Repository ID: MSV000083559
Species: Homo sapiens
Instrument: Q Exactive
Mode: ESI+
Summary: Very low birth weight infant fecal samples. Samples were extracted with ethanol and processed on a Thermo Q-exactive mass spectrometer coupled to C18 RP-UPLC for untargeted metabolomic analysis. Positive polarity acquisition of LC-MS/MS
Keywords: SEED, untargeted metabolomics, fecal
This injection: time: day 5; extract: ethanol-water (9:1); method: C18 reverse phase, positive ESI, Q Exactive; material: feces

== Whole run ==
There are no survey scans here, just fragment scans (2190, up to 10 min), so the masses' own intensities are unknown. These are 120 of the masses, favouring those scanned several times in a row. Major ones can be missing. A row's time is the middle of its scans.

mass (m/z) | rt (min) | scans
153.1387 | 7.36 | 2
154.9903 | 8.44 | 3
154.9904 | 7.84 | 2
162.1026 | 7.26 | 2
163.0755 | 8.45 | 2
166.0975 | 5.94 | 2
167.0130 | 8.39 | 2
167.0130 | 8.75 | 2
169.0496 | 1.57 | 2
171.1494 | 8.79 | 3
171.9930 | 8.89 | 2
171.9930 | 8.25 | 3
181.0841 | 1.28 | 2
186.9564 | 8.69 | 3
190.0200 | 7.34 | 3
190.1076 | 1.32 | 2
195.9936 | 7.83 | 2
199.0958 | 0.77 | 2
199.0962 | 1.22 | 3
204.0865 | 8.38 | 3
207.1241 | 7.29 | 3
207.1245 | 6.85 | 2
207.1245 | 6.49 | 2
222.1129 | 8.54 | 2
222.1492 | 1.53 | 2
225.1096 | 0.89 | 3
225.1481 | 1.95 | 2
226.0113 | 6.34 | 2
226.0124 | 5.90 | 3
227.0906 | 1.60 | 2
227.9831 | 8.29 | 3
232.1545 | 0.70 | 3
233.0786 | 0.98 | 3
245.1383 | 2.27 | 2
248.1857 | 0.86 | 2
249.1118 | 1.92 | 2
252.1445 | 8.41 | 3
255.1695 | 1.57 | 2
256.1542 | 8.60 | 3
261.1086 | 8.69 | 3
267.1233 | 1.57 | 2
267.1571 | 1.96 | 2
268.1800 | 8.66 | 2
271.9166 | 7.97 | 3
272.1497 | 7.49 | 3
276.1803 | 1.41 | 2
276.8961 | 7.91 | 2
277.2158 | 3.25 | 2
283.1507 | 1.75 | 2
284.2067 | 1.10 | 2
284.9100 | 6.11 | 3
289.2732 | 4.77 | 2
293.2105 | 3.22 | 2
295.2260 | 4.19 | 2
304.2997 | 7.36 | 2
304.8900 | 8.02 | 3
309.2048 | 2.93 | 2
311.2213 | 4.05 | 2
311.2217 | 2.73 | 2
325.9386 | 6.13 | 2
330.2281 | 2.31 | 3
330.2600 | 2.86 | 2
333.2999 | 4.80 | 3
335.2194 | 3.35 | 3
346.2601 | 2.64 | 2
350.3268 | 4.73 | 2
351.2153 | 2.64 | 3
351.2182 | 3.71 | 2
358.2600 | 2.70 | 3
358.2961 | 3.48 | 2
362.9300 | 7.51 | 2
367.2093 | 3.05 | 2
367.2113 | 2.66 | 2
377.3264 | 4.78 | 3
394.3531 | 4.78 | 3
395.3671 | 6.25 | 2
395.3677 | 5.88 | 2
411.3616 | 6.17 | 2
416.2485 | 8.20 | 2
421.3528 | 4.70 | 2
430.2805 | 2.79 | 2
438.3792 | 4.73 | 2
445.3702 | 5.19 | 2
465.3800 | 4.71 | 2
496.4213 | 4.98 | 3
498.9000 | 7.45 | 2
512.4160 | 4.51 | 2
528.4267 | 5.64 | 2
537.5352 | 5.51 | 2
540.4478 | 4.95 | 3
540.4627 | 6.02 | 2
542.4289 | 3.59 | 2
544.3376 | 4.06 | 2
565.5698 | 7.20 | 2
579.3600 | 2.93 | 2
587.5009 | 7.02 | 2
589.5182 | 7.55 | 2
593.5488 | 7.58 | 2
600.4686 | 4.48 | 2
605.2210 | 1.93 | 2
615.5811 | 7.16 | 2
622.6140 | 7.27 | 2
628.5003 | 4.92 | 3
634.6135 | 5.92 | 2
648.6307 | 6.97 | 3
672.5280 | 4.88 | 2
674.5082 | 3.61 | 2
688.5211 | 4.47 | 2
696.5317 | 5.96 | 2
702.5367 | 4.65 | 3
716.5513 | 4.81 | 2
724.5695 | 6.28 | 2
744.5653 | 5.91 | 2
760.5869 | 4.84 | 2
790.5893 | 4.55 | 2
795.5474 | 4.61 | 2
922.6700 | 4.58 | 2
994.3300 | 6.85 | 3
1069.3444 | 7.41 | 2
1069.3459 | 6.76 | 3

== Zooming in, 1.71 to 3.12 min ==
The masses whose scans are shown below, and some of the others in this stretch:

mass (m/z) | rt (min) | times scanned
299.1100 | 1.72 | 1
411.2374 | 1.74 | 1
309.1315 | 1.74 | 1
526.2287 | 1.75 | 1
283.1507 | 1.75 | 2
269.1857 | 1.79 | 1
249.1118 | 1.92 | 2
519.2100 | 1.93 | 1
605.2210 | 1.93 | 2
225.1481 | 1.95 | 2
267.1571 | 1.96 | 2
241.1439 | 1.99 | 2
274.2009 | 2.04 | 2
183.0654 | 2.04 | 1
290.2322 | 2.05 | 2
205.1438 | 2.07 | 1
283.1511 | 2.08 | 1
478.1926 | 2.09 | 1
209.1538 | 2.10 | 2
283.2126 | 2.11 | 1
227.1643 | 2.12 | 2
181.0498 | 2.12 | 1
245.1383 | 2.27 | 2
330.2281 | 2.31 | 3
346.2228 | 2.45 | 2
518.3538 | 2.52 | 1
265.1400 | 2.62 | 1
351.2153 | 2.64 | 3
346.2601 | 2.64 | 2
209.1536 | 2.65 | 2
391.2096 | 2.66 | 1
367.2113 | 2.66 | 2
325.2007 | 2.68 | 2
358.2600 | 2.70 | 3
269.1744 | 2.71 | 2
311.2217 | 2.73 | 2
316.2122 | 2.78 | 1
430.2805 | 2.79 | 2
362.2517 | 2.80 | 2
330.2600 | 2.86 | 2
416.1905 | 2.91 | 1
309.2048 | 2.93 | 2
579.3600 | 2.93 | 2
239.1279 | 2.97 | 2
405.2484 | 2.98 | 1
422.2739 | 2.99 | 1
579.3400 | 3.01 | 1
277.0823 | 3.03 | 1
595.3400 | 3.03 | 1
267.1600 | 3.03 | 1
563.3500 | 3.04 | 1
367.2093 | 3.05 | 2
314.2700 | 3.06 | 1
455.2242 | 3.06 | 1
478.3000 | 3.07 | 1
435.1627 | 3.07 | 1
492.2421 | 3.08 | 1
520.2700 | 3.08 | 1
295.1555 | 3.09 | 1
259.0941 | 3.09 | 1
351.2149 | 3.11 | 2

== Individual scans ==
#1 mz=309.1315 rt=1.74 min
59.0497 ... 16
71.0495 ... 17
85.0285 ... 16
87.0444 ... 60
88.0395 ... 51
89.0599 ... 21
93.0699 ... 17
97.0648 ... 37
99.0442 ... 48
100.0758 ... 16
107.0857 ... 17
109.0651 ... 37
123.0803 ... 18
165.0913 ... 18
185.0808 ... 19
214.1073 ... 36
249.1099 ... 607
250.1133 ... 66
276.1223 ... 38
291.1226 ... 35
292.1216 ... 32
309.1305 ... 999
C14H22NaO6+; most likely C14H22O6 as [M+Na]+. No structure assigned. Confidence 0.95.
Peak assignments: 87.0444 C4H7O2+; 97.0648 C6H9O+; 99.0442 C5H7O2+; 109.0651 C7H9O+; 249.1099 C12H18NaO4+ loss of C2H4O2; 309.1305 C14H22NaO6+ precursor

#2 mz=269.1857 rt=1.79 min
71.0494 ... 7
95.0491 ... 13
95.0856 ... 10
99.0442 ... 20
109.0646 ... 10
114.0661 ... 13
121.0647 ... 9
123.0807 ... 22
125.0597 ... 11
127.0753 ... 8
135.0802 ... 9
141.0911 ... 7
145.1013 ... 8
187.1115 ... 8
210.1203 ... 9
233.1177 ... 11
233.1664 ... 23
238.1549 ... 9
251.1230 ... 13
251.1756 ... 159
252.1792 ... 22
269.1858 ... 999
C14H25N2O3+; most likely C14H24N2O3 as [M+H]+. No structure assigned. Confidence 0.94.
Peak assignments: 71.0494 C4H7O+; 95.0491 C6H7O+; 95.0856 C7H11+; 99.0442 C5H7O2+; 109.0646 C7H9O+; 121.0647 C8H9O+; 123.0807 C8H11O+; 125.0597 C7H9O2+; 127.0753 C7H11O2+; 135.0802 C9H11O+; 141.0911 C8H13O2+; 145.1013 C11H13+; 187.1115 C13H15O+; 233.1664 C14H21N2O+ loss of 2 H2O; 251.1756 C14H23N2O2+ loss of H2O; 269.1858 C14H25N2O3+ precursor

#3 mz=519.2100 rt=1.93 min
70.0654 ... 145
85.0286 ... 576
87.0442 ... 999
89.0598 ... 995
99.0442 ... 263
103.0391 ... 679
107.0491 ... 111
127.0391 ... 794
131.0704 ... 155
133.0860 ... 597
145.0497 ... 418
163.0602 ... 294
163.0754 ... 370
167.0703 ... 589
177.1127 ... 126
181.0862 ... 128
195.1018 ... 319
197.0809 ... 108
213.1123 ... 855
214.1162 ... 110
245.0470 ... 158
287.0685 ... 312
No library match. No confident formula. By mass alone: 103.0391 C4H7O3+, 89.0598 C4H9O2+, 87.0442 C4H7O2+, 85.0286 C4H5O2+, 70.0654 C4H8N+.

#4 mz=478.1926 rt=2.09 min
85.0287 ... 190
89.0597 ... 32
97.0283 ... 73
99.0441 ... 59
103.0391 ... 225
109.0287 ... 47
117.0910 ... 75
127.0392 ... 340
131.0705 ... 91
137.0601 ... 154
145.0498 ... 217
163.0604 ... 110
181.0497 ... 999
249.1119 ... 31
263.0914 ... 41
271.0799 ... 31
C20H32NO12+; most likely C20H28O12 as [M+NH4]+. No structure assigned. Confidence 0.93.
Peak assignments: 85.0287 C4H5O2+; 97.0283 C5H5O2+; 99.0441 C5H7O2+; 103.0391 C4H7O3+; 109.0287 C6H5O2+; 117.0910 C6H13O2+; 127.0392 C6H7O3+; 131.0705 C6H11O3+; 137.0601 C8H9O2+; 145.0498 C6H9O4+; 163.0604 C6H11O5+; 181.0497 C9H9O4+

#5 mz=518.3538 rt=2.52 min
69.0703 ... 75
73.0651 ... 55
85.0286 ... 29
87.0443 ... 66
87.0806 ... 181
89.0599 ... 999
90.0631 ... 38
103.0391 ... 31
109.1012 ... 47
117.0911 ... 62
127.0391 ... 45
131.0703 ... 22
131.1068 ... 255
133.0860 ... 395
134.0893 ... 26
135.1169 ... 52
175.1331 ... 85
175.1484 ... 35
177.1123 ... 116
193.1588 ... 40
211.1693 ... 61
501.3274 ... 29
C23H52NO11+; most likely C23H48O11 as [M+NH4]+. No structure assigned. Confidence 0.97. Class: Organooxygen compounds.
Candidates for C23H48O11 [M+NH4]+, with the chance of each: CCCOCCOCCOCCOCCOCCOCCOCCOCCOCCOCCO: 0.22; CC(C)OCCOCCOCCOCCOCCOCCOCCOCCOCCOCCO: 0.18; none of these: 0.60
Peak assignments: 69.0703 C5H9+; 73.0651 C4H9O+; 87.0443 C4H7O2+; 87.0806 C5H11O+; 89.0599 C4H9O2+; 109.1012 C8H13+; 117.0911 C6H13O2+; 127.0391 C6H7O3+; 131.1068 C7H15O2+; 133.0860 C6H13O3+; 135.1169 C10H15+; 175.1331 C9H19O3+; 177.1123 C8H17O4+; 193.1588 C13H21O+; 211.1693 C13H23O2+

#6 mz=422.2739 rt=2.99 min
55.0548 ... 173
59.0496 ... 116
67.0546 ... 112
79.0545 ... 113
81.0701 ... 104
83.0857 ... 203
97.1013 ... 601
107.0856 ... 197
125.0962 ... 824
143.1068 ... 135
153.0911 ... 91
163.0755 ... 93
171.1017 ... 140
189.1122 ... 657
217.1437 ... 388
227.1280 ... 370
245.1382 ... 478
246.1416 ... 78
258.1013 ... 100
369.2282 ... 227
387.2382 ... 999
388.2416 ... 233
Ion formula probably C20H40NO8+.
Peak assignments: 55.0548 C4H7+; 59.0496 C3H7O+; 67.0546 C5H7+; 79.0545 C6H7+; 81.0701 C6H9+; 83.0857 C6H11+; 97.1013 C7H13+; 107.0856 C8H11+; 125.0962 C8H13O+; 143.1068 C8H15O2+; 153.0911 C9H13O2+; 163.0755 C10H11O2+; 171.1017 C9H15O3+; 189.1122 C9H17O4+; 217.1437 C11H21O4+; 227.1280 C12H19O4+; 245.1382 C12H21O5+; 369.2282 C20H33O6+ loss of 2 H2O + NH3; 387.2382 C20H35O7+ loss of H2O + NH3

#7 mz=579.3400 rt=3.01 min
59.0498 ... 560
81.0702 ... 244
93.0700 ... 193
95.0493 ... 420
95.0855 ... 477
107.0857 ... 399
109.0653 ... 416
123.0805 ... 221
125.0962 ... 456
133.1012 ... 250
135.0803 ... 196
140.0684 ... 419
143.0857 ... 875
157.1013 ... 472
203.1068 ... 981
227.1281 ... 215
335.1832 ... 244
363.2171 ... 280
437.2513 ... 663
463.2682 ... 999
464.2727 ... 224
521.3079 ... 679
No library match. No confident formula. By mass alone: 157.1013 C12H13+, 143.0857 C11H11+, 133.1012 C10H13+, 109.0653 C7H9O+, 107.0857 C8H11+, 95.0855 C7H11+, 93.0700 C7H9+, 81.0702 C6H9+, 59.0498 C3H7O+.

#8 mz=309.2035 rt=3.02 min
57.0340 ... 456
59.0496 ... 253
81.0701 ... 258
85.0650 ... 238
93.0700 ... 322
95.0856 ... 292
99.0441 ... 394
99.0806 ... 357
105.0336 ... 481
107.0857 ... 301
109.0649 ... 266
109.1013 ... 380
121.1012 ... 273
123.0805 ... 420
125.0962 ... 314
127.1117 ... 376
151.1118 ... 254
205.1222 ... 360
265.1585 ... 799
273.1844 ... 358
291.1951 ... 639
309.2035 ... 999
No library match. No confident formula. By mass alone: 109.1013 C8H13+, 107.0857 C8H11+, 95.0856 C7H11+, 93.0700 C7H9+, 81.0701 C6H9+, 59.0496 C3H7O+, 57.0340 C3H5O+.

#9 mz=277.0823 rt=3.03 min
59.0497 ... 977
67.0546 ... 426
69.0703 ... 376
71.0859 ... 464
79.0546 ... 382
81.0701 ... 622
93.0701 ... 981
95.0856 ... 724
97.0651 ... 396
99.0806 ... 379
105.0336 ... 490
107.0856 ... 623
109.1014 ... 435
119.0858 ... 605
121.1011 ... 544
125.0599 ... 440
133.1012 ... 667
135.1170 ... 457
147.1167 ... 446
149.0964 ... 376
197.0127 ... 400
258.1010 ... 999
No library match. No confident formula. By mass alone: 135.1170 C10H15+, 133.1012 C10H13+, 121.1011 C9H13+, 119.0858 C9H11+, 109.1014 C8H13+, 107.0856 C8H11+, 95.0856 C7H11+, 93.0701 C7H9+, 81.0701 C6H9+, 79.0546 C6H7+, 71.0859 C5H11+, 69.0703 C5H9+, 67.0546 C5H7+, 59.0497 C3H7O+.

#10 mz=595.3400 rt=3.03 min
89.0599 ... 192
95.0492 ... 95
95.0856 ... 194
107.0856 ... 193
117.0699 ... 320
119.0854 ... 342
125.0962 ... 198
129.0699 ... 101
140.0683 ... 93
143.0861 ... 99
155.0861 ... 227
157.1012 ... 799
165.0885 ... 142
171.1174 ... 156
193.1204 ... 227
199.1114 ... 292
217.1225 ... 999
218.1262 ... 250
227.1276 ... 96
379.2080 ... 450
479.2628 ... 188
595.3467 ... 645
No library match. No confident formula. By mass alone: 171.1174 C13H15+, 157.1012 C12H13+, 155.0861 C12H11+, 143.0861 C11H11+, 129.0699 C10H9+, 119.0854 C9H11+, 117.0699 C9H9+, 107.0856 C8H11+, 95.0856 C7H11+, 89.0599 C4H9O2+.

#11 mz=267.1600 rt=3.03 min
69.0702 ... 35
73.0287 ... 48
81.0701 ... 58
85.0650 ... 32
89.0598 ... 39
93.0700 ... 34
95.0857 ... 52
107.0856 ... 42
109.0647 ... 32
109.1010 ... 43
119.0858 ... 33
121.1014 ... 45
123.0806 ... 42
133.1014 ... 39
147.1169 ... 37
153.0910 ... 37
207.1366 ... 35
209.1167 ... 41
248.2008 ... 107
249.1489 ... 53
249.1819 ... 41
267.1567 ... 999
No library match. No confident formula. Losses from the precursor: H2O to 249.1489, C6H10O4 to 121.1014. By mass alone: 147.1169 C11H15+, 133.1014 C10H13+, 121.1014 C9H13+, 119.0858 C9H11+, 109.1010 C8H13+, 107.0856 C8H11+, 95.0857 C7H11+, 93.0700 C7H9+, 89.0598 C4H9O2+, 81.0701 C6H9+, 73.0287 C3H5O2+, 69.0702 C5H9+.

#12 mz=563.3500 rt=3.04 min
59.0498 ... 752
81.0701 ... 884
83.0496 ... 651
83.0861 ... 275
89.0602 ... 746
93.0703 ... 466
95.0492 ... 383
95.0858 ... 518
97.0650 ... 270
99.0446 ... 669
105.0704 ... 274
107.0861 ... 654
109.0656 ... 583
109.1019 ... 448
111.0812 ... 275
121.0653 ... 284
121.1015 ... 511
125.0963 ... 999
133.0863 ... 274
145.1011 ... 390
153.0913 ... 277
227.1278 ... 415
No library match. No confident formula. By mass alone: 145.1011 C11H13+, 121.1015 C9H13+, 121.0653 C8H9O+, 111.0812 C7H11O+, 109.1019 C8H13+, 109.0656 C7H9O+, 107.0861 C8H11+, 105.0704 C8H9+, 99.0446 C5H7O2+, 95.0858 C7H11+, 93.0703 C7H9+, 89.0602 C4H9O2+, 83.0861 C6H11+, 83.0496 C5H7O+, 81.0701 C6H9+, 59.0498 C3H7O+.

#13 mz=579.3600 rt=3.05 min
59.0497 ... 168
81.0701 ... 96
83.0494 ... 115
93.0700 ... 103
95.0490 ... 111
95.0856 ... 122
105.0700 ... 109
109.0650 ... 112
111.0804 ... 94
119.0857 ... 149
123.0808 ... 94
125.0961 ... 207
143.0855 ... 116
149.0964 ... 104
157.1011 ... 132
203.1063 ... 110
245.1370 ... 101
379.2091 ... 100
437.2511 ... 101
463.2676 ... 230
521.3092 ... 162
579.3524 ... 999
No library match. No confident formula. By mass alone: 157.1011 C12H13+, 143.0855 C11H11+, 119.0857 C9H11+, 105.0700 C8H9+, 95.0856 C7H11+, 93.0700 C7H9+, 83.0494 C5H7O+, 81.0701 C6H9+, 59.0497 C3H7O+.

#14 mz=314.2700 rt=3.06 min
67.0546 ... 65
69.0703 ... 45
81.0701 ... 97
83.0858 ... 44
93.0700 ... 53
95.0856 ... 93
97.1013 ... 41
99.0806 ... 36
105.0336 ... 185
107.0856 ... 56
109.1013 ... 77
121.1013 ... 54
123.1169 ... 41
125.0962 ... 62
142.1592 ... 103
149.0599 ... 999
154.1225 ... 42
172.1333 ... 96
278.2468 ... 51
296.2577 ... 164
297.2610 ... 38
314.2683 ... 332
Ion formula C18H36NO3+; adduct and structure open.

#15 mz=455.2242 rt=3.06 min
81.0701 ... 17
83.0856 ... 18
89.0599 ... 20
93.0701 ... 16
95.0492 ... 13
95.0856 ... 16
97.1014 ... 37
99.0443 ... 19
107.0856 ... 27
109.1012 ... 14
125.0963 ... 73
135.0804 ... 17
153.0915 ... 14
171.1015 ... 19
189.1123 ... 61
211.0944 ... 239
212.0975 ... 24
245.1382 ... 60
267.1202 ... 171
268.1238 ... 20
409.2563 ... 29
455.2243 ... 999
Ion formula probably C21H36NaO9+.
Peak assignments: 81.0701 C6H9+; 83.0856 C6H11+; 89.0599 C4H9O2+; 93.0701 C7H9+; 95.0492 C6H7O+; 95.0856 C7H11+; 97.1014 C7H13+; 99.0443 C5H7O2+; 107.0856 C8H11+; 109.1012 C8H13+; 125.0963 C8H13O+; 135.0804 C9H11O+; 153.0915 C9H13O2+; 171.1015 C9H15O3+; 189.1123 C9H17O4+; 211.0944 C9H16NaO4+; 245.1382 C12H21O5+; 267.1202 C12H20NaO5+; 455.2243 C21H36NaO9+ precursor

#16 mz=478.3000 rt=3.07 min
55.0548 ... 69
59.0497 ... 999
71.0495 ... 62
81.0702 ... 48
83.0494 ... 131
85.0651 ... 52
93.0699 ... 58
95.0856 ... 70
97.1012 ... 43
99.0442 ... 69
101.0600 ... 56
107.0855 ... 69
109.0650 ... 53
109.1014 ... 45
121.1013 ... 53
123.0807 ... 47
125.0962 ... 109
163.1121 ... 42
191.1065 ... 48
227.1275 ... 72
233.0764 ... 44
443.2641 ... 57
C23H44NO9+; most likely C23H40O9 as [M+NH4]+. No structure assigned. Confidence 0.87.
Peak assignments: 55.0548 C4H7+; 59.0497 C3H7O+; 71.0495 C4H7O+; 81.0702 C6H9+; 83.0494 C5H7O+; 85.0651 C5H9O+; 93.0699 C7H9+; 95.0856 C7H11+; 97.1012 C7H13+; 99.0442 C5H7O2+; 101.0600 C5H9O2+; 107.0855 C8H11+; 109.0650 C7H9O+; 109.1014 C8H13+; 121.1013 C9H13+; 123.0807 C8H11O+; 125.0962 C8H13O+; 163.1121 C11H15O+; 191.1065 C12H15O2+; 227.1275 C12H19O4+; 443.2641 C23H39O8+ loss of H2O + NH3

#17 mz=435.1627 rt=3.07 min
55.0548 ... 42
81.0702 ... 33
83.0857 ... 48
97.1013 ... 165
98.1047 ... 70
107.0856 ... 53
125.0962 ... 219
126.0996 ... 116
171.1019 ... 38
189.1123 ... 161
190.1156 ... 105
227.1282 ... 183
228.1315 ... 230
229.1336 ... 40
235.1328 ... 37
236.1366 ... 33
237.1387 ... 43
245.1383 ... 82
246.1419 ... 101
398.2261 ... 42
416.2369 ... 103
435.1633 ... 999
C20H28NaO9+; most likely C20H28O9 as [M+Na]+. No structure assigned. Confidence 0.83. Class: Benzene and substituted derivatives. Another ion of the same compound would help confirm this.
Peak assignments: 55.0548 C4H7+; 81.0702 C6H9+; 83.0857 C6H11+; 97.1013 C7H13+; 107.0856 C8H11+; 125.0962 C8H13O+; 171.1019 C9H15O3+; 189.1123 C9H17O4+; 227.1282 C12H19O4+; 235.1328 C14H19O3+; 245.1383 C12H21O5+; 246.1419 C19H18+•; 435.1633 C20H28NaO9+ precursor

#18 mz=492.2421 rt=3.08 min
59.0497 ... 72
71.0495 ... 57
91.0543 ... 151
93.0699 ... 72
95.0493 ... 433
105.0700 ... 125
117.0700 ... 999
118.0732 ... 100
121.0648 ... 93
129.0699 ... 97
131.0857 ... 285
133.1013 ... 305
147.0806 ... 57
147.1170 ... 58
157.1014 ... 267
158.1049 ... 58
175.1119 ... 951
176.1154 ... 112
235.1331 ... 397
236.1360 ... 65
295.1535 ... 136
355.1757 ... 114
C22H38NO11+; most likely C22H34O11 as [M+NH4]+. No structure assigned. Confidence 0.88.
Peak assignments: 59.0497 C3H7O+; 71.0495 C4H7O+; 91.0543 C7H7+; 93.0699 C7H9+; 95.0493 C6H7O+; 105.0700 C8H9+; 117.0700 C9H9+; 121.0648 C8H9O+; 129.0699 C10H9+; 131.0857 C10H11+; 133.1013 C10H13+; 147.0806 C10H11O+; 147.1170 C11H15+; 157.1014 C12H13+; 175.1119 C12H15O+; 235.1331 C14H19O3+; 295.1535 C16H23O5+; 355.1757 C18H27O7+

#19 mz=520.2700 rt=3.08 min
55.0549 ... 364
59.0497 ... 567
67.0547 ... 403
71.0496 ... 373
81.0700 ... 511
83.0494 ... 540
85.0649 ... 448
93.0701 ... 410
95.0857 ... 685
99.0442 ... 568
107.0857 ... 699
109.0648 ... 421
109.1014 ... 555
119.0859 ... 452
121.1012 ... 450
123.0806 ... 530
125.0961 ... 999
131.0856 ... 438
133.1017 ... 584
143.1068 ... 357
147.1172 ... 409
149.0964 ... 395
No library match. Formula candidates: C31H38NO6+ 0.28. By mass alone: 147.1172 C11H15+, 133.1017 C10H13+, 131.0856 C10H11+, 121.1012 C9H13+, 119.0859 C9H11+, 109.1014 C8H13+, 107.0857 C8H11+, 95.0857 C7H11+, 93.0701 C7H9+, 83.0494 C5H7O+, 81.0700 C6H9+, 71.0496 C4H7O+, 67.0547 C5H7+, 59.0497 C3H7O+, 55.0549 C4H7+.

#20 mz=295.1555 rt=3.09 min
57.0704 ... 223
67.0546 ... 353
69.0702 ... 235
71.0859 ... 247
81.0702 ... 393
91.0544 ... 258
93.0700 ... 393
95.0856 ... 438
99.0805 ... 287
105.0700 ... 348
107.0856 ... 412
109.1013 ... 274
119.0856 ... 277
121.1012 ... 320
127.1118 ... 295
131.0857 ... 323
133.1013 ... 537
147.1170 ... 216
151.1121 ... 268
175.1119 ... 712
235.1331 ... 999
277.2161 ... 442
C16H23O5+; most likely C16H22O5 as [M+H]+. No structure assigned. A better scan would help confirm this. Confidence 0.76.
Peak assignments: 57.0704 C4H9+; 67.0546 C5H7+; 69.0702 C5H9+; 71.0859 C5H11+; 81.0702 C6H9+; 91.0544 C7H7+; 93.0700 C7H9+; 95.0856 C7H11+; 99.0805 C6H11O+; 105.0700 C8H9+; 107.0856 C8H11+; 109.1013 C8H13+; 119.0856 C9H11+; 121.1012 C9H13+; 127.1118 C8H15O+; 131.0857 C10H11+; 133.1013 C10H13+; 147.1170 C11H15+; 151.1121 C10H15O+; 175.1119 C12H15O+; 235.1331 C14H19O3+ loss of C2H4O2

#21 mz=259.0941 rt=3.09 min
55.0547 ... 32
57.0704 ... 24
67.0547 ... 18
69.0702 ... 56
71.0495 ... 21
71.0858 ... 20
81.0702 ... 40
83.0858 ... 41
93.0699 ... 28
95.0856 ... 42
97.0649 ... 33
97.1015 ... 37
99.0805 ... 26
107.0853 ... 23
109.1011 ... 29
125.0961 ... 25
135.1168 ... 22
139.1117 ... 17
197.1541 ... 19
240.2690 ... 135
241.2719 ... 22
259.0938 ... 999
C13H16NaO4+; most likely C13H16O4 as [M+Na]+. No structure assigned. Confidence 0.83.
Peak assignments: 55.0547 C4H7+; 57.0704 C4H9+; 67.0547 C5H7+; 69.0702 C5H9+; 71.0495 C4H7O+; 71.0858 C5H11+; 81.0702 C6H9+; 83.0858 C6H11+; 93.0699 C7H9+; 95.0856 C7H11+; 97.0649 C6H9O+; 97.1015 C7H13+; 99.0805 C6H11O+; 107.0853 C8H11+; 109.1011 C8H13+; 125.0961 C8H13O+; 135.1168 C10H15+; 139.1117 C9H15O+; 259.0938 C13H16NaO4+ precursor

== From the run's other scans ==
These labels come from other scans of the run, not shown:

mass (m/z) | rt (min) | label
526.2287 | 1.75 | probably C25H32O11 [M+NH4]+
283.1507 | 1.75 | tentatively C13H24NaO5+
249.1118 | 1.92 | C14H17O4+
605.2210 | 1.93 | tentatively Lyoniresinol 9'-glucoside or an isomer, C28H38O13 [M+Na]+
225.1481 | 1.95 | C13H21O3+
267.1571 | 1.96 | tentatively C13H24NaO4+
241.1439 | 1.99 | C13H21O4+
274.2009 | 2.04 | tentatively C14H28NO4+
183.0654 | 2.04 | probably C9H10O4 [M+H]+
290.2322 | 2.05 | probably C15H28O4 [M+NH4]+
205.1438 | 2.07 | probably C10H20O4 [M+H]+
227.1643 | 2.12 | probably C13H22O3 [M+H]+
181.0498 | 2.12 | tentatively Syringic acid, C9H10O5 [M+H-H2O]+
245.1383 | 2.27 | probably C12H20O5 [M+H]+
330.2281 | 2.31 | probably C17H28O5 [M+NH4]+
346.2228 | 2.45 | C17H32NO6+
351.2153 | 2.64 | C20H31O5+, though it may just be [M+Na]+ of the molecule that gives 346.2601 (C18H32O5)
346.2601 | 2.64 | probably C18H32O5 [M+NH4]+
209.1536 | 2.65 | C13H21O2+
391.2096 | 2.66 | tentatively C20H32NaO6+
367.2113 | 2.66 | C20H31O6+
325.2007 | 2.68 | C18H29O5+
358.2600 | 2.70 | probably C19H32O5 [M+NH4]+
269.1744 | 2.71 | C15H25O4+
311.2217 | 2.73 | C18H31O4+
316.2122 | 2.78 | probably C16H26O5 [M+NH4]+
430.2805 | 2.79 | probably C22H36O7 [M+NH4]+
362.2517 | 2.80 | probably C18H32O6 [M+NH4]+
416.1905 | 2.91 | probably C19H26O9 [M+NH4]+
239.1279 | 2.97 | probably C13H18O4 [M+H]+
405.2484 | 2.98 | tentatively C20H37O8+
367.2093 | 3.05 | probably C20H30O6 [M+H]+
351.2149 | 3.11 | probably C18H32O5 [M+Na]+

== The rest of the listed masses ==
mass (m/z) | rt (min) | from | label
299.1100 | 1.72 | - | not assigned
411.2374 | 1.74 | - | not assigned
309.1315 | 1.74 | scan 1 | probably C14H22O6 [M+Na]+
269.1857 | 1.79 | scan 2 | probably C14H24N2O3 [M+H]+
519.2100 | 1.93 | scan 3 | not assigned
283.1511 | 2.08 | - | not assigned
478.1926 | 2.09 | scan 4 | probably C20H28O12 [M+NH4]+
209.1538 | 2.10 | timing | probably [M+H-H2O]+ of the molecule that gives 227.1643 (C13H22O3)
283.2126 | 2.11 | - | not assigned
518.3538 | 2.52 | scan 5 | probably C23H48O11 [M+NH4]+, in a PEG-type series, so probably a contaminant
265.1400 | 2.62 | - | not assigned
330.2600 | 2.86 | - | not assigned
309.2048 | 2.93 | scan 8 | not assigned
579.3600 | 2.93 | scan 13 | not assigned
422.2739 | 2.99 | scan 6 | tentatively C20H40NO8+
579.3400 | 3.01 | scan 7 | not assigned
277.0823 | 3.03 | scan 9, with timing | probably [M+K]+ of the molecule that gives 239.1279 (C13H18O4)
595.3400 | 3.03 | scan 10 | not assigned
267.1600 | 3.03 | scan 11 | not assigned
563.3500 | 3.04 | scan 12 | not assigned
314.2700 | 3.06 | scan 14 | probably C18H36NO3+
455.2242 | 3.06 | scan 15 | tentatively C21H36NaO9+
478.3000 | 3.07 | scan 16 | probably C23H40O9 [M+NH4]+
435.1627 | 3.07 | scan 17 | probably C20H28O9 [M+Na]+
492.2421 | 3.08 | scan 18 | probably C22H34O11 [M+NH4]+
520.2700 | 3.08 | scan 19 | not assigned
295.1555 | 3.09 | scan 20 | probably C16H22O5 [M+H]+
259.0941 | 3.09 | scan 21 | probably C13H16O4 [M+Na]+

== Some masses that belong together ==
- At 2.12 min, 2 masses probably come from one molecule, C13H22O3: 227.1643 [M+H]+ and 209.1538 [M+H-H2O]+.
- At 2.97 min, 2 masses probably come from one molecule, C13H18O4: 239.1279 [M+H]+ and 277.0823 [M+K]+.